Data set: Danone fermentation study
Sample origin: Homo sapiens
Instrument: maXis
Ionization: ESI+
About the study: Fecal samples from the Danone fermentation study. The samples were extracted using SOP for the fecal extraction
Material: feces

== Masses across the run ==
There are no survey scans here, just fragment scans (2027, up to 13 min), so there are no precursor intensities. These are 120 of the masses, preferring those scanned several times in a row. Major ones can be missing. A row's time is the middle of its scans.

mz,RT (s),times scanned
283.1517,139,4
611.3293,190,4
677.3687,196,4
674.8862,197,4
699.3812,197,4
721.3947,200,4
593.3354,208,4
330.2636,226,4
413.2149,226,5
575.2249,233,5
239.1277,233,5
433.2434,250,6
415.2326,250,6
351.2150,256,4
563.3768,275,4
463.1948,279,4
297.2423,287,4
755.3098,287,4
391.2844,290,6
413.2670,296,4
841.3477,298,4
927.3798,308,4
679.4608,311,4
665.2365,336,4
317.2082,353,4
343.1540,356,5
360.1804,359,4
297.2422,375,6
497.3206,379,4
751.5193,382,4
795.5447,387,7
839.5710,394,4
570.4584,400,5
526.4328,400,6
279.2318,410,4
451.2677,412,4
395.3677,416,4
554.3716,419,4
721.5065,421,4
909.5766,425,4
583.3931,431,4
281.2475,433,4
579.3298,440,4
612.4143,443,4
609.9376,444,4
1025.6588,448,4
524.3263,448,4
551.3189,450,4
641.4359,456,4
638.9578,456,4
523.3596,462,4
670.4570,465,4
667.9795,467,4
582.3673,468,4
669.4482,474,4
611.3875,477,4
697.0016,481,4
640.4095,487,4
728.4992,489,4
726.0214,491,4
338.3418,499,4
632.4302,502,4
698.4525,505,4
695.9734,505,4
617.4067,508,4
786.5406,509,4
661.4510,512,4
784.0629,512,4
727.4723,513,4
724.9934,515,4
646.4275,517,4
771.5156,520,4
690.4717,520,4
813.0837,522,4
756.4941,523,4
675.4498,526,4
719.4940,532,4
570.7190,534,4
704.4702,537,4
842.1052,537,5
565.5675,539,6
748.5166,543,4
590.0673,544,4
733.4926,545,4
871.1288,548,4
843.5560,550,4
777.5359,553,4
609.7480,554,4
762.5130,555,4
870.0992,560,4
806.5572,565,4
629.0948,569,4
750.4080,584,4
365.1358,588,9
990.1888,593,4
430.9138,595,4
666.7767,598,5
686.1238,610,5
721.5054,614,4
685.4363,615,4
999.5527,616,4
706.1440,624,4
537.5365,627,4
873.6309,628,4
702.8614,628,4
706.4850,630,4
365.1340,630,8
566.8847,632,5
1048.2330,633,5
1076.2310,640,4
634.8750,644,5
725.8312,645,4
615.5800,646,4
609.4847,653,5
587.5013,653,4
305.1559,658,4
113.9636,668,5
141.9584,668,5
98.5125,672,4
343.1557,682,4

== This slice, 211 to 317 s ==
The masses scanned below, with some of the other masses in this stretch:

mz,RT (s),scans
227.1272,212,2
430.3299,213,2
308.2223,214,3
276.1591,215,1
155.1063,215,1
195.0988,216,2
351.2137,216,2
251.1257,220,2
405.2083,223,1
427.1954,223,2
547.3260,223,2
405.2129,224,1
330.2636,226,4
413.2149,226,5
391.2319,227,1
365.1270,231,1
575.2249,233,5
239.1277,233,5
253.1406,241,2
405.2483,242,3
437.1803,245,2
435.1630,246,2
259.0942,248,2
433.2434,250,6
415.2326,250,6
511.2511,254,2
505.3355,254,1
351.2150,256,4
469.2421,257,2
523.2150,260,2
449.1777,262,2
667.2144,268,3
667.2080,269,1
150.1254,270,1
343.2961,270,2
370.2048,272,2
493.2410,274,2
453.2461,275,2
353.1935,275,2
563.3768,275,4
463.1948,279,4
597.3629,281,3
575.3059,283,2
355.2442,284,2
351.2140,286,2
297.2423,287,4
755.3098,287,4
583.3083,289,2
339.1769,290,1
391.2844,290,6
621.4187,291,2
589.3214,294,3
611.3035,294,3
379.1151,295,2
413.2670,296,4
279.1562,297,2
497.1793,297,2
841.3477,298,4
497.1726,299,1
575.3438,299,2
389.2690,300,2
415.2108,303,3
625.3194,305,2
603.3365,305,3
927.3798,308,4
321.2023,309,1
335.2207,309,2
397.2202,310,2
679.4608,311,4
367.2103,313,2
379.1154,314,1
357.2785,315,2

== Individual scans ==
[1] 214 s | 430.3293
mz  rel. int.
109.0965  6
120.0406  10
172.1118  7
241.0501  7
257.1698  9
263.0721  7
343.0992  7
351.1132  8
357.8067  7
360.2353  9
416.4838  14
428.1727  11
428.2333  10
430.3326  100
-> Ion formula probably C27H44NO3+. This scan alone may not settle the call.

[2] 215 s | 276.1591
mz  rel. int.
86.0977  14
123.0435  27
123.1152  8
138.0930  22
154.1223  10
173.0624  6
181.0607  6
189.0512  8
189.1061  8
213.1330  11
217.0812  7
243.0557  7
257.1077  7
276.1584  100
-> C16H22NO3+; most likely C16H21NO3 as [M+H]+. No structure assigned.

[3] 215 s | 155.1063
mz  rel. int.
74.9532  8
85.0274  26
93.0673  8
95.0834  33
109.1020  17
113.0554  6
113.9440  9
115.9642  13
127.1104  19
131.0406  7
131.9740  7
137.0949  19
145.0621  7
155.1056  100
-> C9H15O2+; most likely C9H14O2 as [M+H]+. No structure assigned.

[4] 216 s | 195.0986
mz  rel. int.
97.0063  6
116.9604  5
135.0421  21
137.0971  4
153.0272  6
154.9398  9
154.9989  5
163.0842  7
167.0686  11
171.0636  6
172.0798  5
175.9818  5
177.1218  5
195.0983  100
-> Ion formula probably C9H16NaO3+. This scan alone may not settle the call.

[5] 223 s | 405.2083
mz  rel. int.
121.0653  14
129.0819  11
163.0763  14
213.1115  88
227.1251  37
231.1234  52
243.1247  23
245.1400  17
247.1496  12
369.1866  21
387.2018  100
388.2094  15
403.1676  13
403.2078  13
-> Precursor loses 2 H2O to 369.1866. By mass alone: 121.0653 C8H9O+. No confident formula. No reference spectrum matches.

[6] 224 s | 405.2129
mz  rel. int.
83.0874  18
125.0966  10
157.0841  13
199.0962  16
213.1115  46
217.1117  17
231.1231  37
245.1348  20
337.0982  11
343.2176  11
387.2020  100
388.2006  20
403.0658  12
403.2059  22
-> Ion formula probably C20H29N4O5+.
Chance of each structure for C20H28N4O5 [M+H]+: Cc1cc2c(c(O)n1)C1CC(O)(N2)C(C)NC(=O)C=CC(O)CCC(C)NC1=O, p=0.07 | Cc1cc(N)c(C2CC(=O)C(C)NC(=O)C=CC(O)CCC(C)NC2=O)c(O)n1, p=0.04 | not listed, p=0.89
Annotated peaks: 125.0966 = C8H13O+ | 199.0962 = C10H15O4+ | 213.1115 = C11H17O4+ | 387.2020 = C20H27N4O4+

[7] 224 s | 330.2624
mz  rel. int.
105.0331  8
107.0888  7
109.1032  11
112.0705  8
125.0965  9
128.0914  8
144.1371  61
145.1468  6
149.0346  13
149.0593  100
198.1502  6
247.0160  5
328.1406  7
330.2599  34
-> Composition C18H36NO4+; not identified further. This scan alone may not settle the call.
Annotated peaks: 105.0331 = C7H5O+ | 125.0965 = C8H13O+ | 149.0593 = C9H9O2+ | 330.2599 = C18H36NO4+ (precursor)

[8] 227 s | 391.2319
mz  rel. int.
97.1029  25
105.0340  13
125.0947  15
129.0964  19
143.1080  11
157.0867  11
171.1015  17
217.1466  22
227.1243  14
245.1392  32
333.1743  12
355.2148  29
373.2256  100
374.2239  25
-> Ion formula probably C20H31N4O4+. This scan alone may not settle the call.

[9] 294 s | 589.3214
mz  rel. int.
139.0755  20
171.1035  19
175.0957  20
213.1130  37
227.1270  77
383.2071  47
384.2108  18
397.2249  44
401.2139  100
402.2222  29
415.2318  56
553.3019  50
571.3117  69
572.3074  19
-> Composition C29H49O12+; not identified further.
Annotated peaks: 139.0755 = C8H11O2+ | 175.0957 = C8H15O4+ | 213.1130 = C11H17O4+ | 227.1270 = C12H19O4+ | 383.2071 = C20H31O7+ | 402.2222 = C20H34O8+• | 415.2318 = C21H35O8+ | 553.3019 = C29H45O10+ | 571.3117 = C29H47O11+

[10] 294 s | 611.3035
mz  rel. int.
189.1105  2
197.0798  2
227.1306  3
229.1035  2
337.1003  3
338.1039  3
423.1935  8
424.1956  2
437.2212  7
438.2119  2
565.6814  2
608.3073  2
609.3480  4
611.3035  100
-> Composition C29H48NaO12+; not identified further. This scan alone may not settle the call.

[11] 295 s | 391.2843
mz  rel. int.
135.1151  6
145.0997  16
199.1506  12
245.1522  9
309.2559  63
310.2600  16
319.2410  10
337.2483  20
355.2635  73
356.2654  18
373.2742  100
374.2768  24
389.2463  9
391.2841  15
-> Composition C24H39O4+; not identified further. This scan alone may not settle the call.
Annotated peaks: 245.1522 = C16H21O2+ | 309.2559 = C23H33+ | 319.2410 = C24H31+ | 355.2635 = C24H35O2+ | 373.2742 = C24H37O3+ | 391.2841 = C24H39O4+ (precursor)

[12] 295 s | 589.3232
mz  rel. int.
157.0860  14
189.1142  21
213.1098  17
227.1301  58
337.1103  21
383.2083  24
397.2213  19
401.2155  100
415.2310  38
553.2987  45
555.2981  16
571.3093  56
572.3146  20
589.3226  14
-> Composition C29H49O12+; not identified further. This scan alone may not settle the call.

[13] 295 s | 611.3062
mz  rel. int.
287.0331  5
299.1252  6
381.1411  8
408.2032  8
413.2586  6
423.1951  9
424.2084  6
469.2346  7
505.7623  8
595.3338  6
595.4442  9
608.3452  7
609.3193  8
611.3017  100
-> Ion formula probably C29H48NaO12+. This scan alone may not settle the call.

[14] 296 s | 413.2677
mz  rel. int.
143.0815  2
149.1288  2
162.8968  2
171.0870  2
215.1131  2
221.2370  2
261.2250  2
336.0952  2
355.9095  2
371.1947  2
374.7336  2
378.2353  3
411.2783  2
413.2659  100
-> Ion formula probably C24H38NaO4+. This scan alone may not settle the call.

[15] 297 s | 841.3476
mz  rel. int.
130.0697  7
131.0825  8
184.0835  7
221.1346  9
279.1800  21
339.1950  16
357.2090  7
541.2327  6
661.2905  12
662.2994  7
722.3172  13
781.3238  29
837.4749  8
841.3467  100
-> Ion formula probably C38H58NaO19+. This scan alone may not settle the call.
Annotated peaks: 279.1800 = C13H27O6+ | 339.1950 = C22H27O3+ | 541.2327 = C19H41O17+ | 722.3172 = C36H50O15+• | 781.3238 = C36H54NaO17+ | 841.3467 = C38H58NaO19+ (precursor)

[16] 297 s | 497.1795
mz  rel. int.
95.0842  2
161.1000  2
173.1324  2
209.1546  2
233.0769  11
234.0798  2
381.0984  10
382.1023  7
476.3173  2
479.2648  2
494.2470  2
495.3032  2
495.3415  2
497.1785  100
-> Ion formula probably C25H30NaO9+. This scan alone may not settle the call.

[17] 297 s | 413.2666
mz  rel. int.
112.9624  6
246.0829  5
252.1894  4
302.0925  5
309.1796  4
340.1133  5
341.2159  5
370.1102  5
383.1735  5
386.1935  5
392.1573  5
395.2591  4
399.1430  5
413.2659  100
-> Ion formula probably C24H38NaO4+. This scan alone may not settle the call.

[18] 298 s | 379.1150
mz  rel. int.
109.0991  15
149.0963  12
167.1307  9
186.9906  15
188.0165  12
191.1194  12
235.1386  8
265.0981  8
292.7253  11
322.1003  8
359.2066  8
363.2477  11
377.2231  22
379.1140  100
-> Ion formula probably C20H20NaO6+. This scan alone may not settle the call.

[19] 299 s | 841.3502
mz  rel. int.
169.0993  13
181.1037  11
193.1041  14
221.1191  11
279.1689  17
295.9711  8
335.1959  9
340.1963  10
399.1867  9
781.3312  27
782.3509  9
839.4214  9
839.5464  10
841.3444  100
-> Ion formula probably C38H58NaO19+. This scan alone may not settle the call.

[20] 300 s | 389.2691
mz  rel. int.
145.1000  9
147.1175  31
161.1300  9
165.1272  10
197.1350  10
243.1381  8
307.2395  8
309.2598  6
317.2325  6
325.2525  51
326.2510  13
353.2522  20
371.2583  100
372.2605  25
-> Composition C24H37O4+; not identified further. This scan alone may not settle the call.
Chance of each structure for C24H36O4 [M+H]+: 3,12-Diketocholanic acid, CC(CCC(=O)O)C1CCC2C3CCC4CC(=O)CCC4(C)C3CC(=O)C12C, p=0.28 | not listed, p=0.72
Annotated peaks: 145.1000 = C11H13+ | 147.1175 = C11H15+ | 165.1272 = C11H17O+ | 243.1381 = C16H19O2+ | 325.2525 = C23H33O+ | 371.2583 = C24H35O3+

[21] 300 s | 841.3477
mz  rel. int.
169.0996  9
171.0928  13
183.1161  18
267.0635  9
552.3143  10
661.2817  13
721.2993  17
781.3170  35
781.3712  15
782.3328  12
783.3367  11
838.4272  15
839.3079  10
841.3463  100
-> Ion formula probably C38H58NaO19+. This scan alone may not settle the call.

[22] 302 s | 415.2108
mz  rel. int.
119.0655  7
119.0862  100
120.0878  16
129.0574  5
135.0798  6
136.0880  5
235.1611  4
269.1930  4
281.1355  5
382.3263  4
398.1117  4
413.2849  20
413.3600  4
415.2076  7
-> C24H31O6+; most likely C24H30O6 as [M+H]+. No structure assigned.
Chance of each structure for C24H30O6 [M+H]+: Austinoneol, C=C1C2(C)CC3=C(C)C4(C=CC(=O)OC4(C)C)CCC3(C)C1(C(=O)OC)C(=O)C2O, p=0.20 | not listed, p=0.80
Annotated peaks: 119.0862 = C9H11+ | 135.0798 = C9H11O+ | 415.2076 = C24H31O6+ (precursor)

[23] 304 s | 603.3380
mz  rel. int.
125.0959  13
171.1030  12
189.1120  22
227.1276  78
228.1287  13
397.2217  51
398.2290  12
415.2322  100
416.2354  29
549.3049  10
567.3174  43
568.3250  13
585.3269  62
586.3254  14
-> Ion formula probably C30H51O12+.
Annotated peaks: 125.0959 = C8H13O+ | 189.1120 = C9H17O4+ | 227.1276 = C12H19O4+ | 397.2217 = C21H33O7+ | 398.2290 = C21H34O7+• | 415.2322 = C21H35O8+ | 549.3049 = C30H45O9+ | 567.3174 = C30H47O10+ | 568.3250 = C30H48O10+• | 585.3269 = C30H49O11+

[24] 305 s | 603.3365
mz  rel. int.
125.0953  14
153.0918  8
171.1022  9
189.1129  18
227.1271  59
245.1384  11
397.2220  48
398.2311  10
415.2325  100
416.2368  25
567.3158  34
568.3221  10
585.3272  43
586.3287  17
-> Ion formula probably C30H51O12+.
Annotated peaks: 125.0953 = C8H13O+ | 171.1022 = C9H15O3+ | 189.1129 = C9H17O4+ | 227.1271 = C12H19O4+ | 245.1384 = C12H21O5+ | 397.2220 = C21H33O7+ | 398.2311 = C21H34O7+• | 415.2325 = C21H35O8+ | 567.3158 = C30H47O10+ | 585.3272 = C30H49O11+

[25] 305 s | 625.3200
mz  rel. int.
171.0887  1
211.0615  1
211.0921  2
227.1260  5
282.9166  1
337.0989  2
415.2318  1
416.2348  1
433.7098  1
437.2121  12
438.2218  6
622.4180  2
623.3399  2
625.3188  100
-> Ion formula probably C30H50NaO12+. This scan alone may not settle the call.
Chance of each structure for C30H50O12 [M+Na]+: CC(CC(=O)O)OC1OC(COC(=O)C(C)(C)C)C(OC(=O)C(C)(C)C)C(OC(=O)C(C)(C)C)C1OC(=O)C(C)(C)C, p=0.14 | not listed, p=0.86
Annotated peaks: 227.1260 = C10H20NaO4+ | 437.2121 = C21H34NaO8+ | 625.3188 = C30H50NaO12+ (precursor)

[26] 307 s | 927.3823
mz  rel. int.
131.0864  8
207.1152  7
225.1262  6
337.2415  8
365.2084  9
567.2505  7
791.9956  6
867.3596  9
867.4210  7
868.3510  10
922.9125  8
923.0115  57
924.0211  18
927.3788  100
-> Precursor loses C2H4O2 to 867.3596. No confident formula. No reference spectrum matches.

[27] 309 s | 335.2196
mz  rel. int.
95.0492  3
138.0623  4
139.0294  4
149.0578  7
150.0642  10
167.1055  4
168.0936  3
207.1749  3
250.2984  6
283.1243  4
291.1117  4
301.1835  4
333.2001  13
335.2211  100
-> Ion formula probably C18H32NaO4+.

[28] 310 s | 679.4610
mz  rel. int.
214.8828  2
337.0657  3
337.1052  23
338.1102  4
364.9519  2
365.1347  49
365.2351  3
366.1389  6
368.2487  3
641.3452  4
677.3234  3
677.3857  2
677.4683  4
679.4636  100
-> Ion formula probably C33H68NaO12+. This ion alone may not settle the call.

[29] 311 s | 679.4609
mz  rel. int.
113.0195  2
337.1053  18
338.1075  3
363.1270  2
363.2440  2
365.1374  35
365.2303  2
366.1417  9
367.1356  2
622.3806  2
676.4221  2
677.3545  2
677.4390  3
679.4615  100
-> Ion formula probably C33H68NaO12+. This ion alone may not settle the call.

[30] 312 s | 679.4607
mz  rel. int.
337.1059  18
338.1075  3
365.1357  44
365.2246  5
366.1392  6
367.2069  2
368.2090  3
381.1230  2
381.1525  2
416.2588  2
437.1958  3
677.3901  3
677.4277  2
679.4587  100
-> Ion formula probably C33H68NaO12+. This ion alone may not settle the call.

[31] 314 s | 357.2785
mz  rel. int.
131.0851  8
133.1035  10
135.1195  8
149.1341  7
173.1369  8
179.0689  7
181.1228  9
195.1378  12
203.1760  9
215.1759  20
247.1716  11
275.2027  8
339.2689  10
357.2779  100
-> Composition C24H37O2+; not identified further.

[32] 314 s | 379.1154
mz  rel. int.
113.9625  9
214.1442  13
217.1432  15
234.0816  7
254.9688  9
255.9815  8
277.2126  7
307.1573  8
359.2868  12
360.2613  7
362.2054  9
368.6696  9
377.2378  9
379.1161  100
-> Ion formula probably C20H20NaO6+. This scan alone may not settle the call.

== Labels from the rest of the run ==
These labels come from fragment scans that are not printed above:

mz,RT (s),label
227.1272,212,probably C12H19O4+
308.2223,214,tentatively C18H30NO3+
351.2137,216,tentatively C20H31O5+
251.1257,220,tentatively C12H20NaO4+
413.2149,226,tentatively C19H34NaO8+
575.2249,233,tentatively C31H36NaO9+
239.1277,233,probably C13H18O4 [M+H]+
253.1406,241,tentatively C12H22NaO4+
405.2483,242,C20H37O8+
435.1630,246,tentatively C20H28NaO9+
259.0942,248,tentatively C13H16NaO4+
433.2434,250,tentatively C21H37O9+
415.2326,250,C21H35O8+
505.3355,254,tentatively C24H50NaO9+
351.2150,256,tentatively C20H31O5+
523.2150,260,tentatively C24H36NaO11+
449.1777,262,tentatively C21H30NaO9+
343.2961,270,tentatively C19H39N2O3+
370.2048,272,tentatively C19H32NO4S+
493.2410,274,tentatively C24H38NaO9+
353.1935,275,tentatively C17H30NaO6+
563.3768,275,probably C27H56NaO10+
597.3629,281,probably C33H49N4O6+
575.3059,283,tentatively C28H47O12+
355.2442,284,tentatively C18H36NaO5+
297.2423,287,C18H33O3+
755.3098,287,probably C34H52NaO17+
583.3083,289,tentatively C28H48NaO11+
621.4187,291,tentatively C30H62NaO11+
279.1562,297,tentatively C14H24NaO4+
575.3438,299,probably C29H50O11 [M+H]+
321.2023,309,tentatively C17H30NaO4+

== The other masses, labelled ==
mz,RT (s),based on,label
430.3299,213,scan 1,tentatively C27H44NO3+
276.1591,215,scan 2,probably C16H21NO3 [M+H]+
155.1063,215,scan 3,probably C9H14O2 [M+H]+
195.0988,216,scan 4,tentatively C9H16NaO3+
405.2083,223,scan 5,unassigned
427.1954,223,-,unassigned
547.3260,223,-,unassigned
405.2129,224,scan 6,tentatively C20H29N4O5+
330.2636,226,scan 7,probably C18H36NO4+
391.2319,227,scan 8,tentatively C20H31N4O4+
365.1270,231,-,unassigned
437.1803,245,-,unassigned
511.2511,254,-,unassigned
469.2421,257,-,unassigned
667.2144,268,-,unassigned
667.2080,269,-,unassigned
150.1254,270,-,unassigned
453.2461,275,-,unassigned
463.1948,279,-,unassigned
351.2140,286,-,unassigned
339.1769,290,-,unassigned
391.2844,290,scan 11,probably C24H39O4+
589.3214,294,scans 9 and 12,C29H49O12+
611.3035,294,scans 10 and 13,probably C29H48NaO12+
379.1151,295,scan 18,tentatively C20H20NaO6+
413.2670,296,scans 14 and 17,tentatively C24H38NaO4+
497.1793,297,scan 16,tentatively C25H30NaO9+
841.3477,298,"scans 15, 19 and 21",tentatively C38H58NaO19+
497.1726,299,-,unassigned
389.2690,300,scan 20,probably C24H37O4+
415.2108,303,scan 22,probably C24H30O6 [M+H]+
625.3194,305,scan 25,tentatively C30H50NaO12+
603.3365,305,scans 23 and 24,tentatively C30H51O12+
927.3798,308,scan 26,unassigned
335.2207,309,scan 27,tentatively C18H32NaO4+
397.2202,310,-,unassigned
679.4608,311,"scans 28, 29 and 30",tentatively C33H68NaO12+
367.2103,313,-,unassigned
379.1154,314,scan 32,tentatively C20H20NaO6+
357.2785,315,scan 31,probably C24H37O2+